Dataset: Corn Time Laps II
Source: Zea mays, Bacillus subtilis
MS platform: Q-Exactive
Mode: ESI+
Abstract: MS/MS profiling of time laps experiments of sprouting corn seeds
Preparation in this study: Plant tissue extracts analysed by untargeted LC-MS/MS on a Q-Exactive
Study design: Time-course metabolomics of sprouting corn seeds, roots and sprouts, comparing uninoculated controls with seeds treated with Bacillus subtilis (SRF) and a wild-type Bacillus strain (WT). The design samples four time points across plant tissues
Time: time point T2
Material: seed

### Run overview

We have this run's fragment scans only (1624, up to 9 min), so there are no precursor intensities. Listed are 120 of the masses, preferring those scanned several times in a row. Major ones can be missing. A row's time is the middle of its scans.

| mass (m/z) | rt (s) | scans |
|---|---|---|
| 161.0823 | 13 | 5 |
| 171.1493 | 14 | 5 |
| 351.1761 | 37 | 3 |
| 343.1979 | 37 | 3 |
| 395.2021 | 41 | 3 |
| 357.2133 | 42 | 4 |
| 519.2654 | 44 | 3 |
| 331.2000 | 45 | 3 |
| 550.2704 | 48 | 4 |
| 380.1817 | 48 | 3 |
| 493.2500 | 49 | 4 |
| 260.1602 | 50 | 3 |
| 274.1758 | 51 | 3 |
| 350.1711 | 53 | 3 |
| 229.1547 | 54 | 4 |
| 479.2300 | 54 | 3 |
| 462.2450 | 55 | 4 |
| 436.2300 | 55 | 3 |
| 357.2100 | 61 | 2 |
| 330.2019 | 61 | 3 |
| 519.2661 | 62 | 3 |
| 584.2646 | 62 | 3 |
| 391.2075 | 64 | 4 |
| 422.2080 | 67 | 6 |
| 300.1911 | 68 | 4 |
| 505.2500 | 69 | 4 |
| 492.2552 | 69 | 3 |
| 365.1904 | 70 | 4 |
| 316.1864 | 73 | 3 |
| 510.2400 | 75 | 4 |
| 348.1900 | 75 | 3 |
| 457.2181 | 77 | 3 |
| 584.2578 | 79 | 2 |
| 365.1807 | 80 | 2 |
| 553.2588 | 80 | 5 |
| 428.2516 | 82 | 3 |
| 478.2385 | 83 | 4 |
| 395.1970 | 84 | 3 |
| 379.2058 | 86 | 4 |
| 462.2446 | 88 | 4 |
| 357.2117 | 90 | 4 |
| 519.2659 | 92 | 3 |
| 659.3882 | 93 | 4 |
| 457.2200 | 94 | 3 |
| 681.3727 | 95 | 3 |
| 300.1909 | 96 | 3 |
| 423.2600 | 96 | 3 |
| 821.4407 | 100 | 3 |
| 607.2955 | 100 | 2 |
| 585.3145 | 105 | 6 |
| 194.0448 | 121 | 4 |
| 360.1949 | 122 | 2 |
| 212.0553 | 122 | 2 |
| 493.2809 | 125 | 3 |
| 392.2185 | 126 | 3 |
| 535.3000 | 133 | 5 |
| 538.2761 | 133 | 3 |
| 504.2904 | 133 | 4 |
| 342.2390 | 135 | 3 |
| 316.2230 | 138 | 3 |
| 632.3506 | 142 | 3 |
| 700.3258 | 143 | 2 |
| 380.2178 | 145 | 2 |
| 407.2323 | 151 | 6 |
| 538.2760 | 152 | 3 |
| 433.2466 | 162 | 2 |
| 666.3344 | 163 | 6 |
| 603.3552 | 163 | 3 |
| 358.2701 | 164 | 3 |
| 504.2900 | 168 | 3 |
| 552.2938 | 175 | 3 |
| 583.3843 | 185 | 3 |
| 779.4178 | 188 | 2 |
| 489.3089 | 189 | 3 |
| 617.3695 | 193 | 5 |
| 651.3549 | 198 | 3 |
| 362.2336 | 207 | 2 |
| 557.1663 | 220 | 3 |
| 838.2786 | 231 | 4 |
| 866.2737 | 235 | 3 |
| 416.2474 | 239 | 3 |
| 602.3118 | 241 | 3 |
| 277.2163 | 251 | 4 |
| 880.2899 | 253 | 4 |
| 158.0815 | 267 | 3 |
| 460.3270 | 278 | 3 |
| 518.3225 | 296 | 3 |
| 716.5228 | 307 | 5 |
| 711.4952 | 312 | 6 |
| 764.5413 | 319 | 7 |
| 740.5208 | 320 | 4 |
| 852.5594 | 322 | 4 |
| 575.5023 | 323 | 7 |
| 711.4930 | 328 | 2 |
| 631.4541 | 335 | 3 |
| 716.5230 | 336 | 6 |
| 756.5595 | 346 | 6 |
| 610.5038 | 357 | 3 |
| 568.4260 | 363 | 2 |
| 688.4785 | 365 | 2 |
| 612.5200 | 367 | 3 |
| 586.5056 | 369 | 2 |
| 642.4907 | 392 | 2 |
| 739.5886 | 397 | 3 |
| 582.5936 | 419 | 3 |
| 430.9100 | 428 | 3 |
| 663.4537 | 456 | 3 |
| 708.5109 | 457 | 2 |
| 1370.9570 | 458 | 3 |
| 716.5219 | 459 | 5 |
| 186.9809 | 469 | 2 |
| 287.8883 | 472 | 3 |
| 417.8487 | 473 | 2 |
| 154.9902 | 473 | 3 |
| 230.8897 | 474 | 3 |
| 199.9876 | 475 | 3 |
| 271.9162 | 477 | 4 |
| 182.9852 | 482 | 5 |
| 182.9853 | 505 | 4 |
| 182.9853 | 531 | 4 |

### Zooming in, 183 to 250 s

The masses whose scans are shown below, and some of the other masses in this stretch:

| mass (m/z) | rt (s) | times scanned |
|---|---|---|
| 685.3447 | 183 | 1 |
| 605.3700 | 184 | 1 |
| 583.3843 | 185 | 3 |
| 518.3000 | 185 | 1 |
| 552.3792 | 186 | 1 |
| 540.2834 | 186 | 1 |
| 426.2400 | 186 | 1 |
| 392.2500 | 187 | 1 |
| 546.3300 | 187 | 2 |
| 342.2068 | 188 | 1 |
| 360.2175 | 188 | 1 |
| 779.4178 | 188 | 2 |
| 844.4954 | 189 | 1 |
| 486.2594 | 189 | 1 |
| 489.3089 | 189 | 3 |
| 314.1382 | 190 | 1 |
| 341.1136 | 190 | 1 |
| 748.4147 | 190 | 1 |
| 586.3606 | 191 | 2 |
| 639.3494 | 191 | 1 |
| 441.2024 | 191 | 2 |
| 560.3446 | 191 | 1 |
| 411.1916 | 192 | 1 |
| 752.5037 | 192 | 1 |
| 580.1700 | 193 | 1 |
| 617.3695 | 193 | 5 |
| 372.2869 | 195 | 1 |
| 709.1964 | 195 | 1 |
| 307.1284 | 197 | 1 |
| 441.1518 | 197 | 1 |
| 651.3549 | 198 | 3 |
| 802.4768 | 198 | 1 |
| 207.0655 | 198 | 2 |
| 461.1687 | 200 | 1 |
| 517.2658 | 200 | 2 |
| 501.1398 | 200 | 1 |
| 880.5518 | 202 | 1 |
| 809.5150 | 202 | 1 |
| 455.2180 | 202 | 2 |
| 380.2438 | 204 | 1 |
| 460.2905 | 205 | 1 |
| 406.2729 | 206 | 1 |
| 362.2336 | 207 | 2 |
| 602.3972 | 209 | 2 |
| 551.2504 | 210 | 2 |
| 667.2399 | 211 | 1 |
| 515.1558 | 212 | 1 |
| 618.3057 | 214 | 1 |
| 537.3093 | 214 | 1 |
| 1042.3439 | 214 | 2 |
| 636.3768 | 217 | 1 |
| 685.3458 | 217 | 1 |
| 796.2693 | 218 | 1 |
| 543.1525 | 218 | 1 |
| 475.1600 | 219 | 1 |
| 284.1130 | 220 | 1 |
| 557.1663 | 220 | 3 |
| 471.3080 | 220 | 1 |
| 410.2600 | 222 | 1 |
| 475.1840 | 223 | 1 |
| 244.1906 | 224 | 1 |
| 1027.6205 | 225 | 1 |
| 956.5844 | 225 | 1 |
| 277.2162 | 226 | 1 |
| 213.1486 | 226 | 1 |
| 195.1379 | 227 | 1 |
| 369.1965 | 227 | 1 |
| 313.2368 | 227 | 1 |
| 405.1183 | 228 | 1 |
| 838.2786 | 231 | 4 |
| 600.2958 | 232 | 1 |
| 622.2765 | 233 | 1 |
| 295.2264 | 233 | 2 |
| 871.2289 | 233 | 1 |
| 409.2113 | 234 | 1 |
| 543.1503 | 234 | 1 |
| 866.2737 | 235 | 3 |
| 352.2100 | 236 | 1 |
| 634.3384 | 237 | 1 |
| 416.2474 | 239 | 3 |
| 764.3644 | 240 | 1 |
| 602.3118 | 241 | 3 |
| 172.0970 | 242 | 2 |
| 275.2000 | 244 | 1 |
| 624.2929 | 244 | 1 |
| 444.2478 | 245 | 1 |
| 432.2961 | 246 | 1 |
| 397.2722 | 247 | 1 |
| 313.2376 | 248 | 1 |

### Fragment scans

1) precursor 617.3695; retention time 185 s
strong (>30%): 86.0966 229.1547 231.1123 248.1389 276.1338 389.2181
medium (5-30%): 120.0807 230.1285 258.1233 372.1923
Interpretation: Ion C31H49N6O7+, likely [M+H]+ of C31H48N6O7; structure open. A better scan would help confirm this.
Peaks:
86.0966 C5H12N+
120.0807 C8H10N+
229.1547 C11H21N2O3+
230.1285 C13H16N3O+
231.1123 C13H15N2O2+
248.1389 C13H18N3O2+
258.1233 C14H16N3O2+
276.1338 C14H18N3O3+
372.1923 C20H26N3O4+
389.2181 C20H29N4O4+

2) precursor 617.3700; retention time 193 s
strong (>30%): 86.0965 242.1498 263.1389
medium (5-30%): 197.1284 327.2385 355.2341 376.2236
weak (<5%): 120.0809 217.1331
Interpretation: Ion C31H49N6O7+, likely [M+H]+ of C31H48N6O7; structure open. A better scan would help confirm this.
Peaks:
86.0965 C5H12N+
197.1284 C10H17N2O2+
217.1331 C13H17N2O+
242.1498 C11H20N3O3+
263.1389 C14H19N2O3+
327.2385 C16H31N4O3+
355.2341 C17H31N4O4+
376.2236 C20H30N3O4+

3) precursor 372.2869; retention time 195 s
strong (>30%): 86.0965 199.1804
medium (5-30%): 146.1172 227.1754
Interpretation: Ion C19H38N3O4+, likely [M+H]+ of C19H37N3O4; structure open. A better scan would help confirm this.
Peaks:
86.0965 C5H12N+
146.1172 C7H16NO2+
199.1804 C11H23N2O+
227.1754 C12H23N2O2+

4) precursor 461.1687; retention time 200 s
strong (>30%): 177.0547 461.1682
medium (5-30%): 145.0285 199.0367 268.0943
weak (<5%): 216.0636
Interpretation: Ion C24H26N2NaO6+, likely [M+Na]+ of C24H26N2O6; structure open. Class: Cinnamic acids and derivatives.
Possible structures for C24H26N2O6 [M+Na]+ (probability):
COc1cc(C=CC(=O)NCC=CCNC(=O)C=Cc2ccc(O)c(OC)c2)ccc1O (in silico) (0.10)
COc1cc(C=CC(=O)NC2CCC2NC(=O)C=Cc2ccc(O)c(OC)c2)ccc1O (in silico) (0.05)
COc1ccc(C=CC(=O)NC2CC(NC(=O)C=Cc3ccc(OC)c(O)c3)C2)cc1O (0.04)
COc1cc(C=CC(=O)N2CCN(C(=O)C=Cc3ccc(O)c(OC)c3)CC2)ccc1O (0.03)
something else (0.78)
Peaks:
145.0285 C9H5O2+
177.0547 C10H9O3+
199.0367 C10H8NaO3+
216.0636 C10H11NNaO3+
268.0943 C14H15NNaO3+
461.1682 C24H26N2NaO6+ precursor

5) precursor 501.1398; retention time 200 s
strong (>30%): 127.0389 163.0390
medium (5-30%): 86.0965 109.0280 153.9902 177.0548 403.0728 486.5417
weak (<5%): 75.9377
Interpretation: Tentative composition C25H25O11+.
Peaks:
109.0280 C6H5O2+
127.0389 C6H7O3+
163.0390 C9H7O3+
177.0548 C10H9O3+

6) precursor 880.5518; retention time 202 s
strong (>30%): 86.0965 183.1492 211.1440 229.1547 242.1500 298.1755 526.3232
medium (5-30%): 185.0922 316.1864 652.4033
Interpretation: Tentative composition C42H74N9O11+.
Peaks:
86.0965 C5H12N+
183.1492 C10H19N2O+
185.0922 C8H13N2O3+
211.1440 C11H19N2O2+
229.1547 C11H21N2O3+
242.1500 C11H20N3O3+

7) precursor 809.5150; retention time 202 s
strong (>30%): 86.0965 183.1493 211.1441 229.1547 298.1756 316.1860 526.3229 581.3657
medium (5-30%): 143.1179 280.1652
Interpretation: Tentative composition C39H69N8O10+.
Peaks:
86.0965 C5H12N+
143.1179 C7H15N2O+
183.1493 C10H19N2O+
211.1441 C11H19N2O2+
229.1547 C11H21N2O3+
280.1652 C14H22N3O3+

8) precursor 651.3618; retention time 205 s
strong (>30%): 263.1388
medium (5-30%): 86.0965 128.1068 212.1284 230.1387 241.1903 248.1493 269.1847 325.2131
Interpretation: Tentative composition C32H51N4O10+.
Peaks:
86.0965 C5H12N+
128.1068 C7H14NO+
212.1284 C11H18NO3+
230.1387 C11H20NO4+
241.1903 C13H25N2O2+
248.1493 C11H22NO5+
263.1388 C14H19N2O3+
269.1847 C14H25N2O3+
325.2131 C17H29N2O4+

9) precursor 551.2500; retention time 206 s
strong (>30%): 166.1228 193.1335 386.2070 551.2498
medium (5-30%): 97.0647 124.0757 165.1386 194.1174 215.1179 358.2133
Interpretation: Tentative composition C29H35N4O7+.
Peaks:
97.0647 C6H9O+
124.0757 C7H10NO+
165.1386 C10H17N2+
166.1228 C10H16NO+
193.1335 C11H17N2O+
194.1174 C11H16NO2+
215.1179 C13H15N2O+
358.2133 C20H28N3O3+
386.2070 C21H28N3O4+
551.2498 C29H35N4O7+ precursor

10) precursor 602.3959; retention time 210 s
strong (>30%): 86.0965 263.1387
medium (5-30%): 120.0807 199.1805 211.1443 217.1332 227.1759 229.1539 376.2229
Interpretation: By mass alone: 120.0807 C8H10N+, 86.0965 C5H12N+. Often a marker: 86.0965 (leucine or isoleucine immonium); isomers are possible.

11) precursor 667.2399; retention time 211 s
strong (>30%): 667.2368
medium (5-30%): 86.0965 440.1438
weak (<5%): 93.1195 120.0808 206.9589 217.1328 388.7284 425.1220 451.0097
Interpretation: By mass alone: 120.0808 C8H10N+, 86.0965 C5H12N+. Often a marker: 86.0965 (leucine or isoleucine immonium); isomers are possible.

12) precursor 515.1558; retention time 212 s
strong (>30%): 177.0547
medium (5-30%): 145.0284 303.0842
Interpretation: Ion C26H27O11+, likely [M+H]+ of C26H26O11; structure open. Class: Cinnamic acids and derivatives.
Possible structures for C26H28O12 [M+H-H2O]+ (probability):
COc1cc(C=CC(=O)OC2C(O)C(O)C(O)C(OC(=O)C=Cc3ccc(O)c(OC)c3)C2O)ccc1O (0.09)
COc1cc(C=CC(=O)OC2C(O)C(O)C(OC(=O)C=Cc3ccc(O)c(OC)c3)C(O)C2O)ccc1O (0.06)
something else (0.85)
Peaks:
145.0284 C9H5O2+
177.0547 C10H9O3+
303.0842 C16H15O6+

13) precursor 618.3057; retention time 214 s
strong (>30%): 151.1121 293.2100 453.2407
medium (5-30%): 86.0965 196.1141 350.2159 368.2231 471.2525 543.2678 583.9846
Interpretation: Tentative composition C28H48N3O10S+. A better scan would help confirm this.
Peaks:
86.0965 C5H12N+
151.1121 C10H15O+
196.1141 C11H18NS+
293.2100 C18H29O3+
471.2525 C23H39N2O6S+

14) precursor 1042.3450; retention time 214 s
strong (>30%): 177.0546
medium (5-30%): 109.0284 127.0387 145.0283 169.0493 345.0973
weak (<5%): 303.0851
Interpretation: Ion C46H60NO26+, likely [M+NH4]+ of C46H56O26; structure open. Class: Carboxylic acids and derivatives.
Peaks:
109.0284 C6H5O2+
127.0387 C6H7O3+
145.0283 C9H5O2+
169.0493 C8H9O4+
177.0546 C10H9O3+
303.0851 C16H15O6+
345.0973 C18H17O7+

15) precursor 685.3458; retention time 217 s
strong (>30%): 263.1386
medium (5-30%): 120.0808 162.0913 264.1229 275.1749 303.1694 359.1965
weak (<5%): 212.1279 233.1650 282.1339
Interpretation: Tentative composition C35H49N4O10+.
Peaks:
120.0808 C8H10N+
162.0913 C10H12NO+
233.1650 C14H21N2O+
263.1386 C14H19N2O3+
264.1229 C14H18NO4+
275.1749 C16H23N2O2+
303.1694 C17H23N2O3+
359.1965 C20H27N2O4+

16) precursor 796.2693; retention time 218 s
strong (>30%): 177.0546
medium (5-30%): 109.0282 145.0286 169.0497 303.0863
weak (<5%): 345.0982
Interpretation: Ion C36H46NO19+, likely [M+NH4]+ of C36H42O19; structure open.
Possible structures for C36H42O19 [M+NH4]+ (probability):
Smilaside a, COc1cc(C=CC(=O)OCC2OC(CO)(OC3OC(COC(C)=O)C(OC(C)=O)C(O)C3O)C(OC(=O)C=Cc3ccc(O)c(OC)c3)C2O)ccc1O (0.13)
COc1cc(C=CC(=O)OCC2OC(CO)(OC3OC(COC(C)=O)C(O)C(O)C3OC(C)=O)C(OC(=O)C=Cc3ccc(O)c(OC)c3)C2O)ccc1O (0.08)
COc1cc(C=CC(=O)OCC2OC(CO)(OC3OC(COC(C)=O)C(O)C(OC(C)=O)C3O)C(OC(=O)C=Cc3ccc(O)c(OC)c3)C2O)ccc1O (0.03)
something else (0.76)
Peaks:
109.0282 C6H5O2+
145.0286 C9H5O2+
169.0497 C8H9O4+
177.0546 C10H9O3+
303.0863 C16H15O6+

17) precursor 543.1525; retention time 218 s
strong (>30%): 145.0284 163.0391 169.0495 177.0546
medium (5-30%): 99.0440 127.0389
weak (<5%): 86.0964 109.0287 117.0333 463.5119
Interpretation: The ion is C27H27O12+.
Peaks:
99.0440 C5H7O2+
109.0287 C6H5O2+
117.0333 C8H5O+
127.0389 C6H7O3+
145.0284 C9H5O2+
163.0391 C9H7O3+
169.0495 C8H9O4+
177.0546 C10H9O3+

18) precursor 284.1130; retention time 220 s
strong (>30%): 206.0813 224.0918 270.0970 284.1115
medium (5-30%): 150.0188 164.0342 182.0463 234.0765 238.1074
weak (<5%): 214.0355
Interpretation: Ion C13H18NO6+, likely [M+H]+ of C13H17NO6; structure open.
Possible structures for C13H17NO6 [M+H]+ (probability):
COC(=O)C1C(=O)C(=CNCC(=O)O)C(=O)CC1(C)C (0.14)
something else (0.86)
Peaks:
150.0188 C7H4NO3+
164.0342 C8H6NO3+
206.0813 C11H12NO3+ loss of C2H6O3
214.0355 C8H8NO6+ loss of C5H10
224.0918 C11H14NO4+ loss of C2H4O2
234.0765 C12H12NO4+
238.1074 C12H16NO4+ loss of CH2O2
270.0970 C12H16NO6+ loss of CH2
284.1115 C13H18NO6+ precursor

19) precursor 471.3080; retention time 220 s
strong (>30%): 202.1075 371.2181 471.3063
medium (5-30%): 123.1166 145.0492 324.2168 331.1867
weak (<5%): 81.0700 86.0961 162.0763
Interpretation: Tentative composition C24H43N2O7+.
Peaks:
81.0700 C6H9+
86.0961 C5H12N+
123.1166 C9H15+
145.0492 C6H9O4+
162.0763 C6H12NO4+
202.1075 C9H16NO4+
324.2168 C18H30NO4+
331.1867 C15H27N2O6+
371.2181 C18H31N2O6+
471.3063 C24H43N2O7+ precursor

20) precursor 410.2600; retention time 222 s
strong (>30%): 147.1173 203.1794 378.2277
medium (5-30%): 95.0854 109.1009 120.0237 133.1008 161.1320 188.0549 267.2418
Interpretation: By mass alone: 161.1320 C12H17+, 147.1173 C11H15+, 133.1008 C10H13+, 109.1009 C8H13+, 95.0854 C7H11+.

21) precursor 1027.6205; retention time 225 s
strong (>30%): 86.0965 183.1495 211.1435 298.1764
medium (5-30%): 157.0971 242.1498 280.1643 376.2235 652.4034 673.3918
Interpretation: Tentative composition C51H83N10O12+.
Peaks:
86.0965 C5H12N+
157.0971 C7H13N2O2+
183.1495 C10H19N2O+
211.1435 C11H19N2O2+
242.1498 C11H20N3O3+

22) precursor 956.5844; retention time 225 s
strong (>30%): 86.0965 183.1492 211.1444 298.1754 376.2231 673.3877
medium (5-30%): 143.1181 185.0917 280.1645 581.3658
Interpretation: Tentative composition C48H78N9O11+.
Peaks:
86.0965 C5H12N+
143.1181 C7H15N2O+
183.1492 C10H19N2O+
185.0917 C8H13N2O3+
211.1444 C11H19N2O2+

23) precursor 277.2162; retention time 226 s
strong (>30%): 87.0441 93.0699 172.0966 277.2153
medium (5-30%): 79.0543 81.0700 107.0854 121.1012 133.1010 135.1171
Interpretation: The ion is C18H29O2+.
Peaks:
79.0543 C6H7+
81.0700 C6H9+
87.0441 C4H7O2+
93.0699 C7H9+
107.0854 C8H11+
121.1012 C9H13+
133.1010 C10H13+
135.1171 C10H15+
277.2153 C18H29O2+ precursor

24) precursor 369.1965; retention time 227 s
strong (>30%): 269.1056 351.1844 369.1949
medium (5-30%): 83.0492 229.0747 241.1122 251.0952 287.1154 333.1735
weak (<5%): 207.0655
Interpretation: Formula candidates: C16H35O5P2+ 0.14; C17H29N4O3S+ 0.09.

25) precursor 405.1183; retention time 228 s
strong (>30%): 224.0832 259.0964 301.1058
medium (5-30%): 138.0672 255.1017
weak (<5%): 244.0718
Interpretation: Ion C20H21O9+, likely [M+H]+ of C20H20O9; structure open.
Peaks:
138.0672 C8H10O2+•
224.0832 C15H12O2+•
255.1017 C16H15O3+
259.0964 C15H15O4+
301.1058 C17H17O5+

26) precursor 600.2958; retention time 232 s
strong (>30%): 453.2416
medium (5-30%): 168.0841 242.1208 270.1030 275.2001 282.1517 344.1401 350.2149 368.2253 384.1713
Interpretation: Tentative composition C28H46N3O9S+. A better scan would help confirm this.
Peaks:
168.0841 C9H14NS+
242.1208 C12H20NO2S+
270.1030 C18H12N3+
275.2001 C18H27O2+
282.1517 C15H24NO2S+

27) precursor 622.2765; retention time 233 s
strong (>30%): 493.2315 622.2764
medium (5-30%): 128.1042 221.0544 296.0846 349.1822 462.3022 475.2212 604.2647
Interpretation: Ion C28H45N3NaO9S+, likely [M+Na]+ of C28H45N3O9S; structure open. A better scan would help confirm this.
Peaks:
604.2647 C28H43N3NaO8S+ loss of H2O
622.2764 C28H45N3NaO9S+ precursor

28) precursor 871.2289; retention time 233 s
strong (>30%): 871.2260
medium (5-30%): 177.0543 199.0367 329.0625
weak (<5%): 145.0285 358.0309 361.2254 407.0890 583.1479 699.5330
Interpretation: Ion C39H44NaO21+, likely [M+Na]+ of C39H44O21; structure open. Class: Carboxylic acids and derivatives. Another ion of the same compound would help confirm this.
Peaks:
145.0285 C9H5O2+
177.0543 C10H9O3+
199.0367 C10H8NaO3+
329.0625 C15H14NaO7+
871.2260 C39H44NaO21+ precursor

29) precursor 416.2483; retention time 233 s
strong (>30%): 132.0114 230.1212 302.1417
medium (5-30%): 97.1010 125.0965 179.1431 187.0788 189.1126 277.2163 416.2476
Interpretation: Tentative composition C21H38NO5S+. A better scan would help confirm this.
Peaks:
97.1010 C7H13+
125.0965 C8H13O+
132.0114 C4H6NO2S+
179.1431 C12H19O+
187.0788 C9H15O2S+
189.1126 C9H17O4+
230.1212 C11H20NO2S+
277.2163 C18H29O2+
302.1417 C14H24NO4S+
416.2476 C21H38NO5S+ precursor

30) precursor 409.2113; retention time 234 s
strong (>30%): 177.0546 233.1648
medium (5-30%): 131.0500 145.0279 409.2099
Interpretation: Ion C24H29N2O4+, likely [M+H]+ of C24H28N2O4; structure open. Class: Cinnamic acids and derivatives.
Possible structures for C24H28N2O4 [M+H]+ (probability):
COc1cc(C=CC(=O)NCCCCCNC(=O)C=Cc2ccccc2)ccc1O (in silico) (0.17)
COc1cc(C=CC(=O)N(CCCCCN)C(=O)C=Cc2ccccc2)ccc1O (in silico) (0.04)
something else (0.79)
Peaks:
131.0500 C9H7O+
145.0279 C9H5O2+
177.0546 C10H9O3+
233.1648 C14H21N2O+
409.2099 C24H29N2O4+ precursor

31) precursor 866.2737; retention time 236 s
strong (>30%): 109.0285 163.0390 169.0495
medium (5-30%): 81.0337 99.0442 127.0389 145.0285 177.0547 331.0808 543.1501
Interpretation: Elutes with scan 28, and the two masses fit one molecule, C39H44O21, as [M+Na]+ there and [M+NH4]+ here. So this ion is probably C39H48NO21+.
Possible structures for C39H44O21 [M+NH4]+ (probability):
COc1cc(C=CC(=O)OC2C(O)C(COC(=O)C=Cc3ccc(O)c(O)c3)OC2(COC(C)=O)OC2OC(COC(C)=O)C(OC(C)=O)C(O)C2OC(C)=O)ccc1O (in silico) (0.09)
COc1cc(C=CC(=O)OCC2OC(COC(C)=O)(OC3OC(COC(C)=O)C(OC(C)=O)C(O)C3OC(C)=O)C(OC(=O)C=Cc3ccc(O)c(O)c3)C2O)ccc1O (in silico) (0.04)
something else (0.87)
Peaks:
81.0337 C5H5O+
99.0442 C5H7O2+
109.0285 C6H5O2+
127.0389 C6H7O3+
145.0285 C9H5O2+
163.0390 C9H7O3+
169.0495 C8H9O4+
177.0547 C10H9O3+
331.0808 C17H15O7+
543.1501 C27H27O12+

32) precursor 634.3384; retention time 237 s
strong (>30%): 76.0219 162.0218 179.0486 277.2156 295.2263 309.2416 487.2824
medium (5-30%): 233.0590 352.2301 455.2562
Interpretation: Tentative composition C29H52N3O10S+.
Possible structures for C29H51N3O10S [M+H]+ (probability):
CCCCCC(O)C(CC(=O)CCCCCCCCC(=O)OC)SCC(NC(=O)CCC(N)C(=O)O)C(=O)NCC(=O)O (in silico) (0.08)
CCCCCCC(=O)CC(SCC(NC(=O)CCC(N)C(=O)O)C(=O)NCC(=O)O)C(O)CCCCCCCC(=O)OC (in silico) (0.04)
something else (0.88)
Peaks:
76.0219 C2H6NS+
162.0218 C5H8NO3S+
277.2156 C18H29O2+
295.2263 C18H31O3+
309.2416 C19H33O3+
352.2301 C20H34NO2S+

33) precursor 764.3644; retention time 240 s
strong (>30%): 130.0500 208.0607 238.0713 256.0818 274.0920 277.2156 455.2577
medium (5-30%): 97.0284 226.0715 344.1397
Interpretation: By mass alone: 130.0500 C5H8NO3+.

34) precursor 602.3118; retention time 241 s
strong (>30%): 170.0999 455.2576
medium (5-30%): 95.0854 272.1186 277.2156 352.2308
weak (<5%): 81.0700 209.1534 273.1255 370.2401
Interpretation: Tentative composition C28H48N3O9S+. Class: Carboxylic acids and derivatives. A better scan would help confirm this.
Peaks:
81.0700 C6H9+
95.0854 C7H11+
170.0999 C9H16NS+
209.1534 C13H21O2+
272.1186 C18H14N3+
277.2156 C18H29O2+
455.2576 C23H39N2O5S+

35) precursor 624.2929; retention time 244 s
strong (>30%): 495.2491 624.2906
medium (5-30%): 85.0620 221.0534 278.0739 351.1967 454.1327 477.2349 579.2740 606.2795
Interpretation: Tentative composition C28H47N3NaO9S+.
Peaks:
221.0534 C8H10N2NaO4+
495.2491 C23H40N2NaO6S+
579.2740 C27H44N2NaO8S+ loss of CH3NO
606.2795 C28H45N3NaO8S+ loss of H2O
624.2906 C28H47N3NaO9S+ precursor

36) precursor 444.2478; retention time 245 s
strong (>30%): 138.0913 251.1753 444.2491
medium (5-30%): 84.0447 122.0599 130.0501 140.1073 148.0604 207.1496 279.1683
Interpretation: Tentative composition C19H34N5O7+. The call may need more than this one scan.
Peaks:
84.0447 C4H6NO+
122.0599 C7H8NO+
130.0501 C5H8NO3+
138.0913 C8H12NO+
140.1073 C8H14NO+
148.0604 C5H10NO4+
207.1496 C12H19N2O+
251.1753 C14H23N2O2+
444.2491 C19H34N5O7+ precursor

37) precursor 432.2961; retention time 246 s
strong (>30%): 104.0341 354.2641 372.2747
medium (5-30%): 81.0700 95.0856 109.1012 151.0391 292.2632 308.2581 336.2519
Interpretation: Tentatively 4-acetyloxy-2-amino-3,5,14-trihydroxyicos-6-enoic acid, CCCCCCC(O)CCCCCCC=CC(O)C(OC(C)=O)C(O)C(N)C(=O)O or a related isomer (C22H41NO7, [M+H]+).
Peaks:
81.0700 C6H9+
95.0856 C7H11+
104.0341 C3H6NO3+
109.1012 C8H13+
151.0391 C8H7O3+
292.2632 C19H34NO+
308.2581 C19H34NO2+
336.2519 C20H34NO3+
354.2641 C20H36NO4+ loss of C2H6O3
372.2747 C20H38NO5+ loss of C2H4O2

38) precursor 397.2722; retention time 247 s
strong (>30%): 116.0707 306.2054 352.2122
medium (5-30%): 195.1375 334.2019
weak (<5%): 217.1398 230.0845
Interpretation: By mass alone: 116.0707 C5H10NO2+. Formula candidates: C21H37N2O5+ 0.10.

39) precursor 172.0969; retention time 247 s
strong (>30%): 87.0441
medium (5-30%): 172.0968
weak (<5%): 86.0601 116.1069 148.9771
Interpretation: The ion is C8H14NO3+. A better scan would help confirm this.
Peaks:
87.0441 C4H7O2+ loss of C4H7NO
172.0968 C8H14NO3+ precursor

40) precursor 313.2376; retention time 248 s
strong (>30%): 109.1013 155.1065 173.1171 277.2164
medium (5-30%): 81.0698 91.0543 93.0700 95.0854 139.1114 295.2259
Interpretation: Tentatively the lipid FA 18:2;O2 (C18H32O4, [M+H]+).
Peaks:
81.0698 C6H9+
91.0543 C7H7+
93.0700 C7H9+
95.0854 C7H11+
109.1013 C8H13+
139.1114 C9H15O+
155.1065 C9H15O2+
173.1171 C9H17O3+
277.2164 C18H29O2+ loss of 2 H2O
295.2259 C18H31O3+ loss of H2O

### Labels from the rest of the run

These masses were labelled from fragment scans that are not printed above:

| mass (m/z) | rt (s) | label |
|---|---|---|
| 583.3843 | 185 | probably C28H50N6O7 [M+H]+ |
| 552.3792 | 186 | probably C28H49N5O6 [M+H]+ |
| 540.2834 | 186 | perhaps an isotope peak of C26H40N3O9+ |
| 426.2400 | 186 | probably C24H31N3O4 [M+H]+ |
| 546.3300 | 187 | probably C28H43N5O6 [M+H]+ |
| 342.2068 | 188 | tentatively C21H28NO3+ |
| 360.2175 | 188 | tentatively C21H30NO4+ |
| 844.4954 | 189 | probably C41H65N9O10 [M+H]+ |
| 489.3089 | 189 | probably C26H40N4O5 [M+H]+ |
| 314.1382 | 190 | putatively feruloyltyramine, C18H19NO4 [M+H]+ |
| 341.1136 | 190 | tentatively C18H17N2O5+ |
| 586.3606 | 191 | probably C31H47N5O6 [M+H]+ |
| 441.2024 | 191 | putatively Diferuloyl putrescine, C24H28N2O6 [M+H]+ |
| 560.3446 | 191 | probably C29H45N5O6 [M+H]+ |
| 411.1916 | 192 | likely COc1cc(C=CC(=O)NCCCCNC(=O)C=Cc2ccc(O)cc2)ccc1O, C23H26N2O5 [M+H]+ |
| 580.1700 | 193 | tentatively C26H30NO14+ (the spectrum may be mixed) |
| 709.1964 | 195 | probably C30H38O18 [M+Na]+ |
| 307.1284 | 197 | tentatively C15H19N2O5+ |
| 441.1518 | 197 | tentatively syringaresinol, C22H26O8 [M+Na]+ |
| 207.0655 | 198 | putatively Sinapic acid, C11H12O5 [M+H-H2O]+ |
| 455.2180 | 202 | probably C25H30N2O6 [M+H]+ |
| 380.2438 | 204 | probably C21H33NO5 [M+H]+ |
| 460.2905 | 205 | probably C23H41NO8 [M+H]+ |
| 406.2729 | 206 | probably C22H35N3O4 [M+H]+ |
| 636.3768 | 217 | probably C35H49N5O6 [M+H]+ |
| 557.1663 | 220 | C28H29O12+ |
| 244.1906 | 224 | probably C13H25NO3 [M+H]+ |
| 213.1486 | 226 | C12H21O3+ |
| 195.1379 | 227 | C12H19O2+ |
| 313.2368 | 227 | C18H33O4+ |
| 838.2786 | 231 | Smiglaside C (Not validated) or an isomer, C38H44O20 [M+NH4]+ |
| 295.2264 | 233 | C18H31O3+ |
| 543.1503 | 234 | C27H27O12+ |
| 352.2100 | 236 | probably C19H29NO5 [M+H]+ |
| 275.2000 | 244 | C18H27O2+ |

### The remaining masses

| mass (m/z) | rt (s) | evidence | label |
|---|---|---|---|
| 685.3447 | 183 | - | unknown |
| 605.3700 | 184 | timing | probably [M+Na]+ of the molecule that gives 583.3843 (C28H50N6O7) |
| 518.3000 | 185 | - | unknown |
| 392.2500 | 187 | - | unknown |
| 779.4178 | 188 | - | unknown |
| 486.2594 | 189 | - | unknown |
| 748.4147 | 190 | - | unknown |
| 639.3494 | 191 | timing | probably [M+Na]+ of the molecule that gives 617.3695 (C31H48N6O7) |
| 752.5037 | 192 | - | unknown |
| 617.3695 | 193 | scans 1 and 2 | probably C31H48N6O7 [M+H]+ |
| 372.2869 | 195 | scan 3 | probably C19H37N3O4 [M+H]+ |
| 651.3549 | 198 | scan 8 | tentatively C32H51N4O10+ |
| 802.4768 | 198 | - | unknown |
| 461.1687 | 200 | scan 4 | probably C24H26N2O6 [M+Na]+ |
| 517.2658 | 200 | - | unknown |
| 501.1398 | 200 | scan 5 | tentatively C25H25O11+ |
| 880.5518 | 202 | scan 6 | tentatively C42H74N9O11+ |
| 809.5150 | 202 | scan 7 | tentatively C39H69N8O10+ |
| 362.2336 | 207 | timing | probably [M+H-H2O]+ of the molecule that gives 380.2438 (C21H33NO5) |
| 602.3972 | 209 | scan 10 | unknown |
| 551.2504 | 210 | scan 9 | tentatively C29H35N4O7+ |
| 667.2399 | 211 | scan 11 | unknown |
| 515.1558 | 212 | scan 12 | probably C26H26O11 [M+H]+ |
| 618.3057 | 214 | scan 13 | tentatively C28H48N3O10S+ |
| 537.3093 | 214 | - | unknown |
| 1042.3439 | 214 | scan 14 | probably C46H56O26 [M+NH4]+ |
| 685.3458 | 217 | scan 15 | tentatively C35H49N4O10+ |
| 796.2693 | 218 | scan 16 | probably C36H42O19 [M+NH4]+ |
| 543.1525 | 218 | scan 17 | C27H27O12+ |
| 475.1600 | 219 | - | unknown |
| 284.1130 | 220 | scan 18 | probably C13H17NO6 [M+H]+ |
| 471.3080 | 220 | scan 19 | tentatively C24H43N2O7+ |
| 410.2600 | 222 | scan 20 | unknown |
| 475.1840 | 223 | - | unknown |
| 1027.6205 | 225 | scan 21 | tentatively C51H83N10O12+ |
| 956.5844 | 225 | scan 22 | tentatively C48H78N9O11+ |
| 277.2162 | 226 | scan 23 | C18H29O2+ |
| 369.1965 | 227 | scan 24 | unknown |
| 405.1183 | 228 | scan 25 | probably C20H20O9 [M+H]+ |
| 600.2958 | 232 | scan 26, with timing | probably [M+H]+ of the molecule that gives 622.2765 (C28H45N3O9S) |
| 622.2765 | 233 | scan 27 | probably C28H45N3O9S [M+Na]+ |
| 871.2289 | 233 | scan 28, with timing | probably [M+Na]+ of the molecule that gives 866.2737 (C39H44O21) |
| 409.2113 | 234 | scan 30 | probably C24H28N2O4 [M+H]+ |
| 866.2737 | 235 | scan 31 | probably C39H44O21 [M+NH4]+ |
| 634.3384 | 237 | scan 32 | tentatively C29H52N3O10S+ |
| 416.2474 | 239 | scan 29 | tentatively C21H38NO5S+ |
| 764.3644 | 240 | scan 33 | unknown |
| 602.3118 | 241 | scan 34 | tentatively C28H48N3O9S+ |
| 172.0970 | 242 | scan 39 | probably C8H14NO3+ |
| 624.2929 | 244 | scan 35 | tentatively C28H47N3NaO9S+ |
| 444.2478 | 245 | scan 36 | tentatively C19H34N5O7+ |
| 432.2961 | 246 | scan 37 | tentatively 4-acetyloxy-2-amino-3,5,14-trihydroxyicos-6-enoic acid or an isomer, C22H41NO7 [M+H]+ |
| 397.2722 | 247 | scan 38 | unknown |
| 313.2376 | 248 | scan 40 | tentatively FA 18:2;O2, C18H32O4 [M+H]+ |

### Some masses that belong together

- At 185 s, 2 masses probably come from one molecule, C28H50N6O7: 583.3843 [M+H]+ and 605.3700 [M+Na]+.
- At 193 s, 2 masses probably come from one molecule, C31H48N6O7: 617.3695 [M+H]+ and 639.3494 [M+Na]+.
- At 204 s, 2 masses probably come from one molecule, C21H33NO5: 380.2438 [M+H]+ and 362.2336 [M+H-H2O]+.
- At 233 s, 2 masses probably come from one molecule, C28H45N3O9S: 622.2765 [M+Na]+ and 600.2958 [M+H]+.
- At 235 s, 2 masses probably come from one molecule, C39H44O21: 866.2737 [M+NH4]+ and 871.2289 [M+Na]+.